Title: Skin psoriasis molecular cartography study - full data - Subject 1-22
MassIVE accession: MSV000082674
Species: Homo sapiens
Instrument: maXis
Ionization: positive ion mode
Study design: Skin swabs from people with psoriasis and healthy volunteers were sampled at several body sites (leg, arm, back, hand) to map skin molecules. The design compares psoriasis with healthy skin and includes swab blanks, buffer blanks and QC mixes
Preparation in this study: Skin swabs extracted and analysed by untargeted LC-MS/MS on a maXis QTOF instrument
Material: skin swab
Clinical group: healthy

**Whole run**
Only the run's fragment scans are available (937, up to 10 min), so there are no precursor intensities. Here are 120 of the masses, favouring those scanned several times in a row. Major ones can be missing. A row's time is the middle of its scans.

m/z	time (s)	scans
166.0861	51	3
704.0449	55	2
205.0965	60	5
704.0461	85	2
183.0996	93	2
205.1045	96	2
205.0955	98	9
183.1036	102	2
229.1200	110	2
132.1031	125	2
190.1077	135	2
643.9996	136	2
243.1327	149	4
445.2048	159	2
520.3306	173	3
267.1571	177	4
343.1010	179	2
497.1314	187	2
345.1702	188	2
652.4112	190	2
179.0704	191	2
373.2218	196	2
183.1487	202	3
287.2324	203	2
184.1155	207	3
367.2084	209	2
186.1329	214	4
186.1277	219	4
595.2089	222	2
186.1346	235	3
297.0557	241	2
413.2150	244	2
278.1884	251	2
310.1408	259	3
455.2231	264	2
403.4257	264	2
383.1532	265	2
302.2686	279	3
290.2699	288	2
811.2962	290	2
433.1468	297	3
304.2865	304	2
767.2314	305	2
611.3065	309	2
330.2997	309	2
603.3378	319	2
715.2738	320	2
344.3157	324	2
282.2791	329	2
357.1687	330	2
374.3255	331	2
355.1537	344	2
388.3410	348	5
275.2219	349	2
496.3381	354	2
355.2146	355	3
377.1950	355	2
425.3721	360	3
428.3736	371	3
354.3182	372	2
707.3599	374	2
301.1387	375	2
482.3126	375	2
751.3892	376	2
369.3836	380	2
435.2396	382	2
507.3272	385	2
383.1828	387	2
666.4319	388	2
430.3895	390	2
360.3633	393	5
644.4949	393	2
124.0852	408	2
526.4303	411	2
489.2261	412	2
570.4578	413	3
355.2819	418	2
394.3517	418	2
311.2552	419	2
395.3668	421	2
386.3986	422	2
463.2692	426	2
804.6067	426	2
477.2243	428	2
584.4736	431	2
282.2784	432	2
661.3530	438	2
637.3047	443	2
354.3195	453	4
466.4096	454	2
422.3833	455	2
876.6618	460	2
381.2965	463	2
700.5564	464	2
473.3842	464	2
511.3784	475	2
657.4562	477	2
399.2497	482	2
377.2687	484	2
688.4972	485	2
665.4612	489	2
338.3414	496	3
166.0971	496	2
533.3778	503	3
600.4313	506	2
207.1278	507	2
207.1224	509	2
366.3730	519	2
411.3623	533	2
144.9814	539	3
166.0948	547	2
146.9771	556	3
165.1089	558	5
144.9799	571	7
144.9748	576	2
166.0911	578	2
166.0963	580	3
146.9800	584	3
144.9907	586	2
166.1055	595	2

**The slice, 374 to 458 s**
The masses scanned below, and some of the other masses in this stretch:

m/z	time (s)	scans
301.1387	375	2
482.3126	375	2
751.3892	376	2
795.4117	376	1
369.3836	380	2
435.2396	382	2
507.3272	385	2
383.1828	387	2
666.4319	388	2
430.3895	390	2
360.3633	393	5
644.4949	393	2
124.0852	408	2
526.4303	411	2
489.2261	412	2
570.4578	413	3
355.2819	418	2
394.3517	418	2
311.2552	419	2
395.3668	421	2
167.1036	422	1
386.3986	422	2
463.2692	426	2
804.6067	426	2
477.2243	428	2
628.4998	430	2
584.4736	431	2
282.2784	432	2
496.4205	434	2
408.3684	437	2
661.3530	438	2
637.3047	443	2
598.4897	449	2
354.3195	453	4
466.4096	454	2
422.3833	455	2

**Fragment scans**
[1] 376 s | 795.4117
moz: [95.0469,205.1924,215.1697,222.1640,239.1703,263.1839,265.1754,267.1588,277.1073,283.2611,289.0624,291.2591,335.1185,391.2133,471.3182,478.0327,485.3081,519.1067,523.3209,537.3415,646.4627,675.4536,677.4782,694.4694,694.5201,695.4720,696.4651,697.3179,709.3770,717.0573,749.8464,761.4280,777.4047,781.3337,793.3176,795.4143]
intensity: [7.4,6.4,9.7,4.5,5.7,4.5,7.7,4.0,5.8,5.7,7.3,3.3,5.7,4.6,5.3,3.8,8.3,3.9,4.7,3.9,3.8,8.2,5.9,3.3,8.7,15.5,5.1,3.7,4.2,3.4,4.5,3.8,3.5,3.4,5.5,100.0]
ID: Mass differences fit H2O to 777.4047, H2S to 761.4280.

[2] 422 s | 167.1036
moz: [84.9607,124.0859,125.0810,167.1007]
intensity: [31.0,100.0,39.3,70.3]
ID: Composition C6H11N6+; not identified further.

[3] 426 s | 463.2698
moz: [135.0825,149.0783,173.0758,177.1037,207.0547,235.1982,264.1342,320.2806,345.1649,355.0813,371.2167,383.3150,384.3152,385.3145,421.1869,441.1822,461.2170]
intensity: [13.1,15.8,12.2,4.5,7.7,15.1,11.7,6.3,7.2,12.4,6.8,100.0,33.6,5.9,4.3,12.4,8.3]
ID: Ion formula probably C21H44NaO7S+. This scan alone may not settle the call.

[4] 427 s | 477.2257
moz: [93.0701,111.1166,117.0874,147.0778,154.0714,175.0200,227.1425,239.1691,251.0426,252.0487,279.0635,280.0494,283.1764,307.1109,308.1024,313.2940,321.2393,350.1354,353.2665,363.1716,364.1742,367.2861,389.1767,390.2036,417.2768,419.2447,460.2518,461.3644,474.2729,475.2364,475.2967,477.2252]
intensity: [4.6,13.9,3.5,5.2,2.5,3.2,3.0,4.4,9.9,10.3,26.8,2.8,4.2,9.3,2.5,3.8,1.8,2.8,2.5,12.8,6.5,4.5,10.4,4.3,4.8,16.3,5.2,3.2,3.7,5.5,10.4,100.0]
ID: Small ions: 111.1166 C8H15+, 93.0701 C7H9+.

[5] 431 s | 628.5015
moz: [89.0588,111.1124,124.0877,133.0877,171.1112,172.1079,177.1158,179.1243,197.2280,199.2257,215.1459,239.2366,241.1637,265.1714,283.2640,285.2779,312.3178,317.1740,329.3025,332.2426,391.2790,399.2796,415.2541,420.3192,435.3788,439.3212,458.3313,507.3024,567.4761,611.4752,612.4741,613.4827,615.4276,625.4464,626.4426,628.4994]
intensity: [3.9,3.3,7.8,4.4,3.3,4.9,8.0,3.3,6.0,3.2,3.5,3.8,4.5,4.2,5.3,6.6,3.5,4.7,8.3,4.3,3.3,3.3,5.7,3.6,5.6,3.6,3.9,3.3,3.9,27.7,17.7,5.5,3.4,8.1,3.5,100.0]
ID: Composition C32H70NO10+; not identified further. This scan alone may not settle the call.

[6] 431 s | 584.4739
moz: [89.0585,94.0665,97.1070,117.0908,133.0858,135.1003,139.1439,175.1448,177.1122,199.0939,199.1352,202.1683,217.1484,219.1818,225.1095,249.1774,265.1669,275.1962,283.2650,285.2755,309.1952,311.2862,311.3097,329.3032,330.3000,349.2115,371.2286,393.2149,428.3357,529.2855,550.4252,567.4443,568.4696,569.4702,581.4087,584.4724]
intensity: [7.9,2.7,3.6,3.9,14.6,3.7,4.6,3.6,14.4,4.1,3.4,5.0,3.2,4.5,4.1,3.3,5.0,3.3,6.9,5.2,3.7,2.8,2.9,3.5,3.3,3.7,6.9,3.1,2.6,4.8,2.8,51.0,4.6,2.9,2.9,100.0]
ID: [M+NH4]+ of C30H62O9; a weak lead is CCCCCCCCCCCCCCOCCOCCOCCOCCOCCOCCOCCOCCO or something close to it. This scan alone may not settle the call. (p = 0.66).
Peak formulas, by exact mass:
584.4724 = C30H66NO9+ (precursor)
567.4443 = C30H63O9+ loss of NH3
371.2286 = C16H35O9+
283.2650 = C18H35O2+
177.1122 = C8H17O4+
135.1003 = C6H15O3+
133.0858 = C6H13O3+
117.0908 = C6H13O2+
89.0585 = C4H9O2+

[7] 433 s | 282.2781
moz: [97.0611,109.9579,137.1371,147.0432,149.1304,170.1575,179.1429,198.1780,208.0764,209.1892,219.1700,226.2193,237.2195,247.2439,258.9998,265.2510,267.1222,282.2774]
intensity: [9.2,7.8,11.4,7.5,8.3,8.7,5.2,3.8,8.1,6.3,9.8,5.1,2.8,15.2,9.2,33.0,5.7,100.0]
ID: Ion formula probably C18H36NO+.

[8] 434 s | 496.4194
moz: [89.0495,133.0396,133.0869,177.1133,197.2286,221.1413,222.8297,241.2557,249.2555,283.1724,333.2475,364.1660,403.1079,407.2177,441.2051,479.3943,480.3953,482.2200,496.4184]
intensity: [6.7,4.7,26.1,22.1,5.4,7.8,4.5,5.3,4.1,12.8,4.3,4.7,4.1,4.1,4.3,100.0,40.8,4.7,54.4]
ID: Ion formula probably C26H58NO7+. Another ion of the same compound would help confirm this. (p = 0.73).
Peak formulas, by exact mass:
496.4184 = C26H58NO7+ (precursor)
479.3943 = C26H55O7+ loss of NH3
249.2555 = C18H33+

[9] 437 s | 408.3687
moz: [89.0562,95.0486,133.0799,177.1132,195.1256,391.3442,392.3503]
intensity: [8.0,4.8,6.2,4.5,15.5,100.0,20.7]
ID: Likely formula C22H46O5 ([M+NH4]+, ion C22H50NO5+). This scan alone may not settle the call. (p = 0.74).
Structure candidates for C22H46O5 [M+NH4]+, most likely first:
2-[2-[2-(2-tetradecoxyethoxy)ethoxy]ethoxy]ethanol, CCCCCCCCCCCCCCOCCOCCOCCOCCO: 0.33
other: 0.67
Peak formulas, by exact mass:
391.3442 = C22H47O5+ loss of NH3
95.0486 = C6H7O+

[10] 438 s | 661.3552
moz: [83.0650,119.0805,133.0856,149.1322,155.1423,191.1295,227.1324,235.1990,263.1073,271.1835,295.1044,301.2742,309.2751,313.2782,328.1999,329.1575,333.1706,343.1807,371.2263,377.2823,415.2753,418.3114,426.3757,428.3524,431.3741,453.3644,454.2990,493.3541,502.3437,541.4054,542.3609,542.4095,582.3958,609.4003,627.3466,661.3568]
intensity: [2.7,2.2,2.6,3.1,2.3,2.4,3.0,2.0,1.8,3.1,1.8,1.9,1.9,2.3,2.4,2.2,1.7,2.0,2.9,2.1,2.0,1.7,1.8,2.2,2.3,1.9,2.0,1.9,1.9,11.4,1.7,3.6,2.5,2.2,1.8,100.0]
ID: Small ions: 149.1322 C11H17+, 119.0805 C4H11N2O2+.

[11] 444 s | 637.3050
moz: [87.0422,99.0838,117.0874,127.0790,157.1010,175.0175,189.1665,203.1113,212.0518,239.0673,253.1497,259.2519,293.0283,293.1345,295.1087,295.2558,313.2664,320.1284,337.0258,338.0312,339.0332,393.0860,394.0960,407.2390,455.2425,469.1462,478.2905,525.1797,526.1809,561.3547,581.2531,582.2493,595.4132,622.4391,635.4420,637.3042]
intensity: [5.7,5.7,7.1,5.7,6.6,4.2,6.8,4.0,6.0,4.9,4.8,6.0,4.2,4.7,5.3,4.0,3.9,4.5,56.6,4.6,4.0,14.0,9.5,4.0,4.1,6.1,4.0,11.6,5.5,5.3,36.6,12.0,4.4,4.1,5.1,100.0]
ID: Ion formula probably C23H46N6NaO13+. This scan alone may not settle the call. (p = 0.67).
Structure candidates for C23H46N6O13 [M+Na]+, most likely first:
Neomycin, NCC1OC(OC2C(CO)OC(OC3C(O)C(N)CC(N)C3OC3OC(CN)C(O)C(O)C3N)C2O)C(N)C(O)C1O: 0.16
other: 0.84
Peak formulas, by exact mass:
637.3042 = C23H46N6NaO13+ (precursor)
525.1797 = C15H30N6NaO13+
469.1462 = C12H26N6NaO12+
313.2664 = C13H34N6NaO+
295.2558 = C13H32N6Na+
253.1497 = C8H21N4O5+
203.1113 = C5H16N4NaO3+
157.1010 = C12H13+

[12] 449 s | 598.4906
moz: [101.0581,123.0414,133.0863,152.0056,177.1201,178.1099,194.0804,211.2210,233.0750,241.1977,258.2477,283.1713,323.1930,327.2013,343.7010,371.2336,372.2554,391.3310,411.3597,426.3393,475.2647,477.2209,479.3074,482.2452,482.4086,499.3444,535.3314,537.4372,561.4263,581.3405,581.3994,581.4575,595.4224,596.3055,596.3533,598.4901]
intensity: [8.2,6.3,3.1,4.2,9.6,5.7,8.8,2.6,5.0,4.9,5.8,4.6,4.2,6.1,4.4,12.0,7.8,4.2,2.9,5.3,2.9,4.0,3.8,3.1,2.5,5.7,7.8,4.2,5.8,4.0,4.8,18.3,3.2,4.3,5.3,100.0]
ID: Ion formula probably C31H68NO9+. This scan alone may not settle the call.

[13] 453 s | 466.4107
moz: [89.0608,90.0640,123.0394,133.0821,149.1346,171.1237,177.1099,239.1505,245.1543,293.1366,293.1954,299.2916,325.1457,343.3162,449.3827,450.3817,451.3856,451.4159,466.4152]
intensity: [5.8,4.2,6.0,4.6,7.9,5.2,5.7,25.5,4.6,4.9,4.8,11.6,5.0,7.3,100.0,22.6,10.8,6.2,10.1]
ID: Ion formula probably C25H56NO6+. Another ion of the same compound would help confirm this. (p = 0.83).
Peak formulas, by exact mass:
466.4152 = C25H56NO6+ (precursor)
450.3817 = C24H52NO6+ loss of CH4
449.3827 = C25H53O6+ loss of NH3
239.1505 = C10H23O6+

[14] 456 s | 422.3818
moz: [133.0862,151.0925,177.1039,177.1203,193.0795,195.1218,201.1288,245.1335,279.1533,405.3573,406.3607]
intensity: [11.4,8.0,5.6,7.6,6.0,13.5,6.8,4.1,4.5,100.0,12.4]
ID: Ion formula probably C23H52NO5+. This scan alone may not settle the call. (p = 0.73).
Structure candidates for C23H48O5 [M+NH4]+, most likely first:
2-[2-[2-(2-pentadecoxyethoxy)ethoxy]ethoxy]ethanol, CCCCCCCCCCCCCCCOCCOCCOCCOCCO: 0.24
other: 0.76
Peak formulas, by exact mass:
405.3573 = C23H49O5+ loss of NH3
195.1218 = C8H19O5+

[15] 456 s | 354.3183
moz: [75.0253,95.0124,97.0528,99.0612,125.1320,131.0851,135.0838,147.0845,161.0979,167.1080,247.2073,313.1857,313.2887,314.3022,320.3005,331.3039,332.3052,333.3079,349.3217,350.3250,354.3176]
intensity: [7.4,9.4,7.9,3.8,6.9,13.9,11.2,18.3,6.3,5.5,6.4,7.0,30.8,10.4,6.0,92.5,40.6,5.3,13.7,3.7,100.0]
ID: Small ions: 131.0851 C10H11+, 125.1320 C9H17+, 95.0124 C5H3O2+.

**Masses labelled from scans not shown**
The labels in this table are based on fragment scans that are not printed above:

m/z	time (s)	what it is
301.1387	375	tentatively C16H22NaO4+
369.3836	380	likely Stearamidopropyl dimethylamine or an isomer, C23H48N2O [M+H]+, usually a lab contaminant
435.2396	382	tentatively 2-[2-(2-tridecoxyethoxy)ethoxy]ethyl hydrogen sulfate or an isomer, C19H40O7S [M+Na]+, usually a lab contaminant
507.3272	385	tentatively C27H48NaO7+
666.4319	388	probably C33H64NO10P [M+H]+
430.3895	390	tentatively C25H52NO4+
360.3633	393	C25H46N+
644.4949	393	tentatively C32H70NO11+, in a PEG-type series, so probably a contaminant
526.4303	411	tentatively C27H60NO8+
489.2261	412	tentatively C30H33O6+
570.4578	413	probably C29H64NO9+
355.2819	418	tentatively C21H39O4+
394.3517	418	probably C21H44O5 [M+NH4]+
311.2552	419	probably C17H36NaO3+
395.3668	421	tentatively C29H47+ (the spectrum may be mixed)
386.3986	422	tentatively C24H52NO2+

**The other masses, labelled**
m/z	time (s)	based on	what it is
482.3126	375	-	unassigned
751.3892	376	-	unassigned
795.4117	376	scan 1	unassigned
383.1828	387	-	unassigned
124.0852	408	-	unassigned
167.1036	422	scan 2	probably C6H11N6+
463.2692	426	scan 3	tentatively C21H44NaO7S+
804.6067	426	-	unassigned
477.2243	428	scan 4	unassigned
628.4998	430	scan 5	probably C32H70NO10+, in a PEG-type series, so probably a contaminant
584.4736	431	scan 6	tentatively CCCCCCCCCCCCCCOCCOCCOCCOCCOCCOCCOCCOCCO or an isomer, C30H62O9 [M+NH4]+, usually a lab contaminant
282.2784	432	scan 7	tentatively C18H36NO+
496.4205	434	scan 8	tentatively C26H58NO7+, in a PEG-type series, so probably a contaminant
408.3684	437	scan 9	probably C22H46O5 [M+NH4]+, in a PEG-type series, so probably a contaminant
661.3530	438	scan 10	unassigned
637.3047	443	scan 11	tentatively C23H46N6NaO13+
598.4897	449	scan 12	tentatively C31H68NO9+, in a PEG-type series, so probably a contaminant
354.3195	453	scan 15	unassigned
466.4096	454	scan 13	tentatively C25H56NO6+, in a PEG-type series, so probably a contaminant
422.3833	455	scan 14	tentatively C23H52NO5+, in a PEG-type series, so probably a contaminant